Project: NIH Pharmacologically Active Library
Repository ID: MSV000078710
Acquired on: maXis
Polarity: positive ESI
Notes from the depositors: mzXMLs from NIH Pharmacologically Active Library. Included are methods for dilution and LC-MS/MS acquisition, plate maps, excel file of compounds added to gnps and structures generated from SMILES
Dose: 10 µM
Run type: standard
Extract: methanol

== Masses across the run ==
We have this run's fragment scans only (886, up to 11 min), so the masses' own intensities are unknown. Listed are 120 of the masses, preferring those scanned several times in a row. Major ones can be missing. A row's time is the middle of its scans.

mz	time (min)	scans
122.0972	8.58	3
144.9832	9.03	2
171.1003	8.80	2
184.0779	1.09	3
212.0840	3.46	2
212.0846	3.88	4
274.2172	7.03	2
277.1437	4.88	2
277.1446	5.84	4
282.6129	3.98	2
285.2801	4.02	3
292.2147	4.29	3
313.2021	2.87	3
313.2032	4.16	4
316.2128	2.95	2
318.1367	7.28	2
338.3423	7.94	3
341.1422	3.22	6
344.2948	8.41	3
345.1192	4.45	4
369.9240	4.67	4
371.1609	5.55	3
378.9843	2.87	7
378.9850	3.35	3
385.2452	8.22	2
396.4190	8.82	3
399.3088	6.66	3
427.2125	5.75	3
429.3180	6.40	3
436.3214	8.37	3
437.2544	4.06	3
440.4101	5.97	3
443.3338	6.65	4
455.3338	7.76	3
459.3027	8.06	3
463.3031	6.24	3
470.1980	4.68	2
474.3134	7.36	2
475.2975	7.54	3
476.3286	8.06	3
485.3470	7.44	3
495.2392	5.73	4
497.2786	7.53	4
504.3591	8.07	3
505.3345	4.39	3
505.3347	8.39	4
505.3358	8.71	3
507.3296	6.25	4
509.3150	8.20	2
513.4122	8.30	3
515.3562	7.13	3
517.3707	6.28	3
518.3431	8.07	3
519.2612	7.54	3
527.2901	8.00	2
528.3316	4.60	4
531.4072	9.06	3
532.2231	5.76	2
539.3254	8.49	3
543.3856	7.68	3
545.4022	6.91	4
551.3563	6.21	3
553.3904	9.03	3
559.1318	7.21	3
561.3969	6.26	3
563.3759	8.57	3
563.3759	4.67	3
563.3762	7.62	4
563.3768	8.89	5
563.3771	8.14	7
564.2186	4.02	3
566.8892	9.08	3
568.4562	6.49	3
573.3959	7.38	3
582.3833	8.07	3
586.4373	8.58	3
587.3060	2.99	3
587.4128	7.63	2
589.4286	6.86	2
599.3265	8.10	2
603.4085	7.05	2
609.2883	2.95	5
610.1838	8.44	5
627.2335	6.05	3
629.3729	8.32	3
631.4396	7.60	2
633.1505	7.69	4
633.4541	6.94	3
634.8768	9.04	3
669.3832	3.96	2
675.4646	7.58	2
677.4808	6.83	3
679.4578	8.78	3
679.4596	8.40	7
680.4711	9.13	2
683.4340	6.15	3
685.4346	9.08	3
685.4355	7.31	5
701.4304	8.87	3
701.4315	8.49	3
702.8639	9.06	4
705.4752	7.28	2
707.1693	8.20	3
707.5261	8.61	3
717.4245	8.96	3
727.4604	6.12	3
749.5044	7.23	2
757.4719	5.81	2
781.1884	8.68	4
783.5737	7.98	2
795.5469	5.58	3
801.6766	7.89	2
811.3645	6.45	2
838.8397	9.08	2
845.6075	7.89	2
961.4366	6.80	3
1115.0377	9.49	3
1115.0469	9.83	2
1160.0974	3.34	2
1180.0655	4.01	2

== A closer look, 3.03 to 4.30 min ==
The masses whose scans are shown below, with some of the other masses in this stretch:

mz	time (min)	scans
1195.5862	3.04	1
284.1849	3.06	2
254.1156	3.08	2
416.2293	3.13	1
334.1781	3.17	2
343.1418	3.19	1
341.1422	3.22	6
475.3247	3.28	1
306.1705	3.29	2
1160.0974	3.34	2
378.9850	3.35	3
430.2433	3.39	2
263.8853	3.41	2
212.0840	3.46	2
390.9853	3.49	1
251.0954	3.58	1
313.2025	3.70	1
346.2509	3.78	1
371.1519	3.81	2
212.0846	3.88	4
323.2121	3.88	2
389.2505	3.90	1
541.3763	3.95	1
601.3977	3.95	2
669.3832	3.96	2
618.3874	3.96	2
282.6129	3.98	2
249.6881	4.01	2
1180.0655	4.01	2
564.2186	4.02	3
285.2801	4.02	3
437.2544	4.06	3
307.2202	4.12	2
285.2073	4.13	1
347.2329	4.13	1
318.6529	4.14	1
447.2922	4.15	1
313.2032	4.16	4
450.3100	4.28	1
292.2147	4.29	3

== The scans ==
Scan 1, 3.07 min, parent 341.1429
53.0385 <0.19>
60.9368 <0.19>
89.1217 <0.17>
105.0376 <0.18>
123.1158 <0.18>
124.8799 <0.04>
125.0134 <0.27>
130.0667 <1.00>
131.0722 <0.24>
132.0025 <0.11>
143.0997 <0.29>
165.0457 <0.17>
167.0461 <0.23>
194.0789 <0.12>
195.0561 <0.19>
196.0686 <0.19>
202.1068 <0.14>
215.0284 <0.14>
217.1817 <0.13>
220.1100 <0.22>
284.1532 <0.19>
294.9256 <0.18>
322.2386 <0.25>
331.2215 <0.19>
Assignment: Composition C20H22ClN2O+; not identified further. Much of the strong signal is not assigned to this ion.

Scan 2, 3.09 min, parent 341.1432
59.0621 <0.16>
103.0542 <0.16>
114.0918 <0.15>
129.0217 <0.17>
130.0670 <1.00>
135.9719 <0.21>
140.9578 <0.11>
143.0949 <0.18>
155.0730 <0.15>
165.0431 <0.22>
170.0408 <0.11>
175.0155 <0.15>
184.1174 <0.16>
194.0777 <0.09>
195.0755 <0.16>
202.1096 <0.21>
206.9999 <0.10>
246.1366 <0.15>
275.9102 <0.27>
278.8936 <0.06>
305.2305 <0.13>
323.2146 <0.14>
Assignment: Composition C20H22ClN2O+; not identified further. Much of the strong signal is not assigned to this ion.

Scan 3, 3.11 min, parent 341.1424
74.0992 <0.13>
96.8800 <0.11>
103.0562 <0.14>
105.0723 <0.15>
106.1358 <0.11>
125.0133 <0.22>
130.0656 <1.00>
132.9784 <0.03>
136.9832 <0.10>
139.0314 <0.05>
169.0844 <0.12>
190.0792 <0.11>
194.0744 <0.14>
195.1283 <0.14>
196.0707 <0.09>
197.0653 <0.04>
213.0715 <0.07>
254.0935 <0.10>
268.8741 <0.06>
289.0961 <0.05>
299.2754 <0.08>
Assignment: [M+H]+ of C20H21ClN2O, probably OC1(c2ccc(Cl)cc2)CCN(Cc2c[nH]c3ccccc23)CC1.
Peak assignments: 125.0133 = C7H6Cl+ chlorobenzyl; 130.0656 = C9H8N+ indolylmethyl (quinolinium); 139.0314 = C8H8Cl+; 194.0744 = C11H13ClN+
Candidates for C20H21ClN2O [M+H]+, with the chance of each: OC1(c2ccc(Cl)cc2)CCN(Cc2c[nH]c3ccccc23)CC1: 84%; 4-(3-chlorophenyl)-1-(1H-indol-3-ylmethyl)piperidin-4-ol, OC1(c2cccc(Cl)c2)CCN(Cc2c[nH]c3ccccc23)CC1: 4%; 3-(4-chlorophenyl)-1-(1H-indol-3-ylmethyl)piperidin-3-ol, OC1(c2ccc(Cl)cc2)CCCN(Cc2c[nH]c3ccccc23)C1: 3%; none of these: 9%

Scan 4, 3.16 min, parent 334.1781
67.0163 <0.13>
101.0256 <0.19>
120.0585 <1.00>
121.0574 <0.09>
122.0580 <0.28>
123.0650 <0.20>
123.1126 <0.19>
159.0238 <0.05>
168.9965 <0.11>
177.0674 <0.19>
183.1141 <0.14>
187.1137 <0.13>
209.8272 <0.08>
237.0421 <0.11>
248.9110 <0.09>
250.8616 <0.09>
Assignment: Tentatively Adiphenine, CCN(CC)CCOC(=O)C(c1ccccc1)c1ccccc1 (C20H25NO2, [M+Na]+). Another ion of the same compound would help confirm this.

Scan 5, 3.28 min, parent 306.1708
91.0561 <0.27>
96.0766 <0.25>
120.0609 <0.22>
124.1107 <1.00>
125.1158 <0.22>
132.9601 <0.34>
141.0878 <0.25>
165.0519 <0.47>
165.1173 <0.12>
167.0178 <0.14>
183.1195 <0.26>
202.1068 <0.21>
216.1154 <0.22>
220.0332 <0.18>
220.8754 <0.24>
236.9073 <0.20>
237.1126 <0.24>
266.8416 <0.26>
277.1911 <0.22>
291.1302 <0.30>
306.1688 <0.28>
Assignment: Best ion formula, uncertain: C17H24NO4+. A better scan would help confirm this. Much of the strong signal is not assigned to this ion.

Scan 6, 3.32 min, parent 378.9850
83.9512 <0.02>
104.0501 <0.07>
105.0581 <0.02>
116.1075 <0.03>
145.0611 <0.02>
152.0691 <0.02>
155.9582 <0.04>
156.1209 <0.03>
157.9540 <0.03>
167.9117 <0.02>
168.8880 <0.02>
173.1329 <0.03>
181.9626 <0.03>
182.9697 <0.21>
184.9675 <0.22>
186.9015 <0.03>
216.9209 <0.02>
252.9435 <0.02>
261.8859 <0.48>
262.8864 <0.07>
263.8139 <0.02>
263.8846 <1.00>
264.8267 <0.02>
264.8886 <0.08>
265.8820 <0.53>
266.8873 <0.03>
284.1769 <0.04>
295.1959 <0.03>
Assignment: Likely inorganic or metal-containing ion.

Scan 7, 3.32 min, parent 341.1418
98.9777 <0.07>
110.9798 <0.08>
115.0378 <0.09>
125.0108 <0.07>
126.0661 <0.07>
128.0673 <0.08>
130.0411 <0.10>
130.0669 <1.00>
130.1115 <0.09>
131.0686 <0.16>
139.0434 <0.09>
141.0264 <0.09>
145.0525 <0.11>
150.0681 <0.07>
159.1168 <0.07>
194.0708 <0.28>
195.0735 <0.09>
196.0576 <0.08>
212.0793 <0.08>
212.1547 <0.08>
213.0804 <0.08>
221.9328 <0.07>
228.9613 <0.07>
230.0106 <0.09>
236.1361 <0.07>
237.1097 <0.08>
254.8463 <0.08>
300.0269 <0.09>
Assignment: Composition C20H22ClN2O+; not identified further. Much of the strong signal is not assigned to this ion.

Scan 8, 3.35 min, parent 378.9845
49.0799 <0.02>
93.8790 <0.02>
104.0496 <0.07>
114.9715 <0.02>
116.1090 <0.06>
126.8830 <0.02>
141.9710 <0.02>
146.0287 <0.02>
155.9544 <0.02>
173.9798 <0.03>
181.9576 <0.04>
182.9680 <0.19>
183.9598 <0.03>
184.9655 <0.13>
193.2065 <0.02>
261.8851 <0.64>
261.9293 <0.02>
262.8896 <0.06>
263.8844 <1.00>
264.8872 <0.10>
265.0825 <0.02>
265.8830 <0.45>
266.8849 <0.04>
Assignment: Likely inorganic or metal-containing ion.

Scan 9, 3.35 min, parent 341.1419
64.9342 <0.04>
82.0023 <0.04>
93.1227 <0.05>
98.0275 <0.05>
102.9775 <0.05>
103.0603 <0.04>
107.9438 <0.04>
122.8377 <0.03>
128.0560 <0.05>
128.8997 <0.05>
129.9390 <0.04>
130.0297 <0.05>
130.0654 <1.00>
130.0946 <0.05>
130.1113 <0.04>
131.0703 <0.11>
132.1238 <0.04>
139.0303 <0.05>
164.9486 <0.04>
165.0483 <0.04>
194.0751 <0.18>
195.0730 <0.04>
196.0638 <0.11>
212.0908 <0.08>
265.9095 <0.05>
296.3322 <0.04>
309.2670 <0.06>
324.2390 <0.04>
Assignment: Tentatively OC1(c2ccc(Cl)cc2)CCN(Cc2c[nH]c3ccccc23)CC1 (C20H21ClN2O, [M+H]+).
Peak assignments: 130.0654 = C9H8N+
Candidates for C20H21ClN2O [M+H]+, with the chance of each: OC1(c2ccc(Cl)cc2)CCN(Cc2c[nH]c3ccccc23)CC1: 61%; 3-(4-chlorophenyl)-1-(1H-indol-3-ylmethyl)piperidin-3-ol, OC1(c2ccc(Cl)cc2)CCCN(Cc2c[nH]c3ccccc23)C1: 7%; none of these: 32%

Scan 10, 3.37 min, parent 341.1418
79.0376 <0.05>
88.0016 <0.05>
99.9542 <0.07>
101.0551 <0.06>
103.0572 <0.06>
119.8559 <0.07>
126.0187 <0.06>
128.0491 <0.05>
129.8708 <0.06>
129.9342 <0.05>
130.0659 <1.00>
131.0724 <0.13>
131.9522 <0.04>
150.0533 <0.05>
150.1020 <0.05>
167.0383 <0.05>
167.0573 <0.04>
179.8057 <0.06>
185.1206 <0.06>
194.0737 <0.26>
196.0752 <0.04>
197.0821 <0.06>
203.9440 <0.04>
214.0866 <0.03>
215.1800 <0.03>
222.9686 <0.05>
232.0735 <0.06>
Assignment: Tentatively OC1(c2ccc(Cl)cc2)CCN(Cc2c[nH]c3ccccc23)CC1 (C20H21ClN2O, [M+H]+).
Peak assignments: 128.0491 = C9H6N+; 130.0659 = C9H8N+; 167.0383 = C8H8ClN2+; 194.0737 = C11H13ClN+; 197.0821 = C10H14ClN2+
Candidates for C20H21ClN2O [M+H]+, with the chance of each: OC1(c2ccc(Cl)cc2)CCN(Cc2c[nH]c3ccccc23)CC1: 61%; 4-(3-chlorophenyl)-1-(1H-indol-3-ylmethyl)piperidin-4-ol, OC1(c2cccc(Cl)c2)CCN(Cc2c[nH]c3ccccc23)CC1: 10%; none of these: 29%

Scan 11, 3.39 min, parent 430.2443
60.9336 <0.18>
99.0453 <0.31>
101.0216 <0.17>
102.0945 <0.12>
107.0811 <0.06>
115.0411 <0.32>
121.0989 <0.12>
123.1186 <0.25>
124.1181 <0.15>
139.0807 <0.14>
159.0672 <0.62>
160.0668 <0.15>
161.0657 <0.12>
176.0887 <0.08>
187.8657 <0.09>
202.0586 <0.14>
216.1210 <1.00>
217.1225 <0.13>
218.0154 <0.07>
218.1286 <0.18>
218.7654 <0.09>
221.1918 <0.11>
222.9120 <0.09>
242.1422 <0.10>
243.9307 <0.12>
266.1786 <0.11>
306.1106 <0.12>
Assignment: [M+H]+ of C21H35NO8, probably COC(=O)CCC(=O)OCCN1C(C)(C)CC(OC(=O)CCC(=O)OC)CC1(C)C.
Peak assignments: 99.0453 = C5H7O2+; 101.0216 = C4H5O3+; 121.0989 = C9H13+; 216.1210 = C10H18NO4+; 221.1918 = C15H25O+
Candidates for C21H35NO8 [M+H]+, with the chance of each: COC(=O)CCC(=O)OCCN1C(C)(C)CC(OC(=O)CCC(=O)OC)CC1(C)C: 74%; none of these: 26%

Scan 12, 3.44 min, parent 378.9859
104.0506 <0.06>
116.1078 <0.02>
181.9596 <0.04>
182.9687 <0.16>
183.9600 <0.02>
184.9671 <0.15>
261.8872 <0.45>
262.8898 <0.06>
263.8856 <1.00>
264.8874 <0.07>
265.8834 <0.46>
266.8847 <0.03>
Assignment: Likely inorganic or metal-containing ion.

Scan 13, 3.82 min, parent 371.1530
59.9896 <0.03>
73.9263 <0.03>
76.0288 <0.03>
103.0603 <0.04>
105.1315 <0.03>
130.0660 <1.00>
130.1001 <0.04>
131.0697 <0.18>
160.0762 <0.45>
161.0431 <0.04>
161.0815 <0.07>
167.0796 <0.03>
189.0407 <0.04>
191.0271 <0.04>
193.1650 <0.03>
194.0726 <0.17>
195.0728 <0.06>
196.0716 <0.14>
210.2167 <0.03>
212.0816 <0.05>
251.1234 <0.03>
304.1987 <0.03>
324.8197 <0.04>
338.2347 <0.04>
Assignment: Likely formula C21H23ClN2O2 ([M+H]+, ion C21H24ClN2O2+). Likely class: Piperidines.
Peak assignments: 130.0660 = C9H8N+; 160.0762 = C10H10NO+; 191.0271 = C11H8ClO+; 194.0726 = C11H13ClN+; 212.0816 = C11H15ClNO+
Candidates for C21H23ClN2O2 [M+H]+, with the chance of each: COc1cccc2[nH]cc(CN3CCC(O)(c4ccc(Cl)cc4)CC3)c12: 26%; none of these: 74%

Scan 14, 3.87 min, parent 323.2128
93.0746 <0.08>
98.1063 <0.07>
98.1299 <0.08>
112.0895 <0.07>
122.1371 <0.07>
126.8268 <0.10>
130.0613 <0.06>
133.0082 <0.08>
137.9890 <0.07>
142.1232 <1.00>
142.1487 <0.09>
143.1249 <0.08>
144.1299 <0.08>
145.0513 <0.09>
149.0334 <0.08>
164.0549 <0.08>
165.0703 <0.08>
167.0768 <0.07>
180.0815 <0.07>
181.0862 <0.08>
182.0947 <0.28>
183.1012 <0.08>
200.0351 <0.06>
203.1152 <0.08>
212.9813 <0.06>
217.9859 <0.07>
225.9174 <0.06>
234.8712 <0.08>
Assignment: [M+H]+ of C21H26N2O, probably CN1C2CCC1CC(OC(c1ccccc1)c1ccccc1N)C2.
Peak assignments: 142.1232 = C8H16NO+ (*OC1CC2CCC(C1)N2C); 165.0703 = C13H9+; 180.0815 = C13H10N+; 182.0947 = C13H12N+ (*C(c1ccccc1)c1ccccc1N); 203.1152 = C12H15N2O+
Candidates for C21H26N2O [M+H]+, with the chance of each: CN1C2CCC1CC(OC(c1ccccc1)c1ccccc1N)C2: 72%; none of these: 28%

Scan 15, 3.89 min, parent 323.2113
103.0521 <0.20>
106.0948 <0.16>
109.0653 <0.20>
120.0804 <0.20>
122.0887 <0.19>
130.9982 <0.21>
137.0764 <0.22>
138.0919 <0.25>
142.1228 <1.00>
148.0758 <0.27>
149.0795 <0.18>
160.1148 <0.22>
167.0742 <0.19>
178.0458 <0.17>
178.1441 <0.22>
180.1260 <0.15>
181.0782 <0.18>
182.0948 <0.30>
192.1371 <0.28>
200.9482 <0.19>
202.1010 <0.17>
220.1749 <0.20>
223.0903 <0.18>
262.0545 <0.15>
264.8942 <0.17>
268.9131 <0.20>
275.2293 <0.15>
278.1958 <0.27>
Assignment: [M+H]+ of C21H26N2O, probably CN1C2CCC1CC(OC(c1ccccc1)c1ccccc1N)C2. Much of the strong signal is not assigned to this ion.

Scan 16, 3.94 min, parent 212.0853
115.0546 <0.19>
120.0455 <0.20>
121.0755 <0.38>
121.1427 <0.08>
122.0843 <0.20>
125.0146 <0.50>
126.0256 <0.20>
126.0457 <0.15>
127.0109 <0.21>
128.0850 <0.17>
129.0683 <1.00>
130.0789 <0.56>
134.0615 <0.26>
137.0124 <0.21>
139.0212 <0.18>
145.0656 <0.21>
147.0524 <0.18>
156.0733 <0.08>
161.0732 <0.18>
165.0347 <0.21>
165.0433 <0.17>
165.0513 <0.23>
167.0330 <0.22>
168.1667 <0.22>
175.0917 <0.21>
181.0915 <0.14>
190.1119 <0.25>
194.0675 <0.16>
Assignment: Best ion formula, uncertain: C11H15ClNO+.

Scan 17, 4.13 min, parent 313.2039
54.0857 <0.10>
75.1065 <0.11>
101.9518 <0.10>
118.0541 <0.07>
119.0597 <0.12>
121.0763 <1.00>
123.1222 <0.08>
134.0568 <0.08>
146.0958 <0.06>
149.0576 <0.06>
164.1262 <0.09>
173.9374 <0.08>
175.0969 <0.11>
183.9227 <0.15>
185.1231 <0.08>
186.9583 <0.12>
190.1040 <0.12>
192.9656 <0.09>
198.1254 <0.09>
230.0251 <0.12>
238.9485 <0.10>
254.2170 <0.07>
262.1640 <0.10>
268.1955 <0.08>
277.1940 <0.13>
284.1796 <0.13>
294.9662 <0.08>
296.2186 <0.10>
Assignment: Best ion formula, uncertain: C18H25N4O+. A better scan would help confirm this.

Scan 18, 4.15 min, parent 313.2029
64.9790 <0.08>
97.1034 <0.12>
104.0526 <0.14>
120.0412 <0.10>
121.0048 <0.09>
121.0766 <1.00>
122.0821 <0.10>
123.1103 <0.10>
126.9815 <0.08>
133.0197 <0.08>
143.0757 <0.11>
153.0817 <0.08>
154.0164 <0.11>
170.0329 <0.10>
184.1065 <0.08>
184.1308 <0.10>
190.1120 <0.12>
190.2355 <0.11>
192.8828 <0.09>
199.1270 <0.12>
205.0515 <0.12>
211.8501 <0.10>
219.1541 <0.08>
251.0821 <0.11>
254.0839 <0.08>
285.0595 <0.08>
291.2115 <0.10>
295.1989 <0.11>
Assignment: Likely formula C18H24N4O ([M+H]+, ion C18H25N4O+).
Peak assignments: 121.0766 = C7H9N2+
Candidates for C18H24N4O [M+H]+, with the chance of each: COc1ccccc1N1CCN(CCNc2ccccn2)CC1: 39%; none of these: 61%

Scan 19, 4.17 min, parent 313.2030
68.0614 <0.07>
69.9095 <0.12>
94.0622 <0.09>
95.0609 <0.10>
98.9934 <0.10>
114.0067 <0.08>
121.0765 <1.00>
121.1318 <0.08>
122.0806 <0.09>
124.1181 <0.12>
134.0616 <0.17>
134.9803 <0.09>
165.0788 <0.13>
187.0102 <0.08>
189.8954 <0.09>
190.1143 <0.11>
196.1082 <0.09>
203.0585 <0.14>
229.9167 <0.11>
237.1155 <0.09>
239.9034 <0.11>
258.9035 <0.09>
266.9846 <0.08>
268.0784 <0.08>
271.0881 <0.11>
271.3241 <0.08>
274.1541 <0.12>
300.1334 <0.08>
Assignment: Likely formula C18H24N4O ([M+H]+, ion C18H25N4O+). Much of the strong signal is not assigned to this ion.

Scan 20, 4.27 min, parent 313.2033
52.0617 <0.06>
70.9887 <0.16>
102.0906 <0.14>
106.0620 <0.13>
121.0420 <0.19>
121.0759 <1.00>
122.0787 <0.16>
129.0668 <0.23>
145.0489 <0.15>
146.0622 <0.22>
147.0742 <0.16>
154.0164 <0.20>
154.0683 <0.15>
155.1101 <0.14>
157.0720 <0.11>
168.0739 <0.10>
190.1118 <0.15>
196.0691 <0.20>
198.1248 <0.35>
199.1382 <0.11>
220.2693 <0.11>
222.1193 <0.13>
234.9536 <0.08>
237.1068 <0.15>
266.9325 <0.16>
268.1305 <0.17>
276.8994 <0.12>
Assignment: Best ion formula, uncertain: C18H25N4O+. A better scan would help confirm this. Much of the strong signal is not assigned to this ion.

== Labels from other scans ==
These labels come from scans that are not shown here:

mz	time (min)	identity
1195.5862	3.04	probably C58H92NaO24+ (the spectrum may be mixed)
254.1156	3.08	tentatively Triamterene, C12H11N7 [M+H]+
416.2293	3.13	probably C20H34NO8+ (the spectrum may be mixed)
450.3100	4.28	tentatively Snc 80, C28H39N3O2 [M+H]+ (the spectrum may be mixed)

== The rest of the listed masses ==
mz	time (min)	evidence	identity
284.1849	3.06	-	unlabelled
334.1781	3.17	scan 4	tentatively Adiphenine, C20H25NO2 [M+Na]+
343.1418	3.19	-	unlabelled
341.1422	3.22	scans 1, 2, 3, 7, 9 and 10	likely OC1(c2ccc(Cl)cc2)CCN(Cc2c[nH]c3ccccc23)CC1, C20H21ClN2O [M+H]+
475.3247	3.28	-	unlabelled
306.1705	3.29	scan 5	tentatively C17H24NO4+ (the spectrum may be mixed)
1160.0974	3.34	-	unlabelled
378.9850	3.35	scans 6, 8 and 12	probably an inorganic or metal-containing ion
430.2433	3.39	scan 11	likely COC(=O)CCC(=O)OCCN1C(C)(C)CC(OC(=O)CCC(=O)OC)CC1(C)C, C21H35NO8 [M+H]+, usually a lab contaminant
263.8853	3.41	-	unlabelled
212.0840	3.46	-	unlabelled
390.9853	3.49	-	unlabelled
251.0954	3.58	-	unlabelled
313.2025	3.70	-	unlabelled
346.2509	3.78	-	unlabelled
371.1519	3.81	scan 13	probably C21H23ClN2O2 [M+H]+
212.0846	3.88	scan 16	tentatively C11H15ClNO+
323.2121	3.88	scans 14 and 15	likely CN1C2CCC1CC(OC(c1ccccc1)c1ccccc1N)C2, C21H26N2O [M+H]+
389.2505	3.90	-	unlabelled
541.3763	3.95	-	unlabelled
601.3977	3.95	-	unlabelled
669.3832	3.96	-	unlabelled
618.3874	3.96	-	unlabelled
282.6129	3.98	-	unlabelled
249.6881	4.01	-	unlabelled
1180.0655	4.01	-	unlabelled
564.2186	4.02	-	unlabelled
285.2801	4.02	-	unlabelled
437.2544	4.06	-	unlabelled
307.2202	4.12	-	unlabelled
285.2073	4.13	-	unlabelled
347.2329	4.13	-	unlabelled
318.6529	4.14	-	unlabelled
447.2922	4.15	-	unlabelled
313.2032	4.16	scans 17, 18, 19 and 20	probably C18H24N4O [M+H]+
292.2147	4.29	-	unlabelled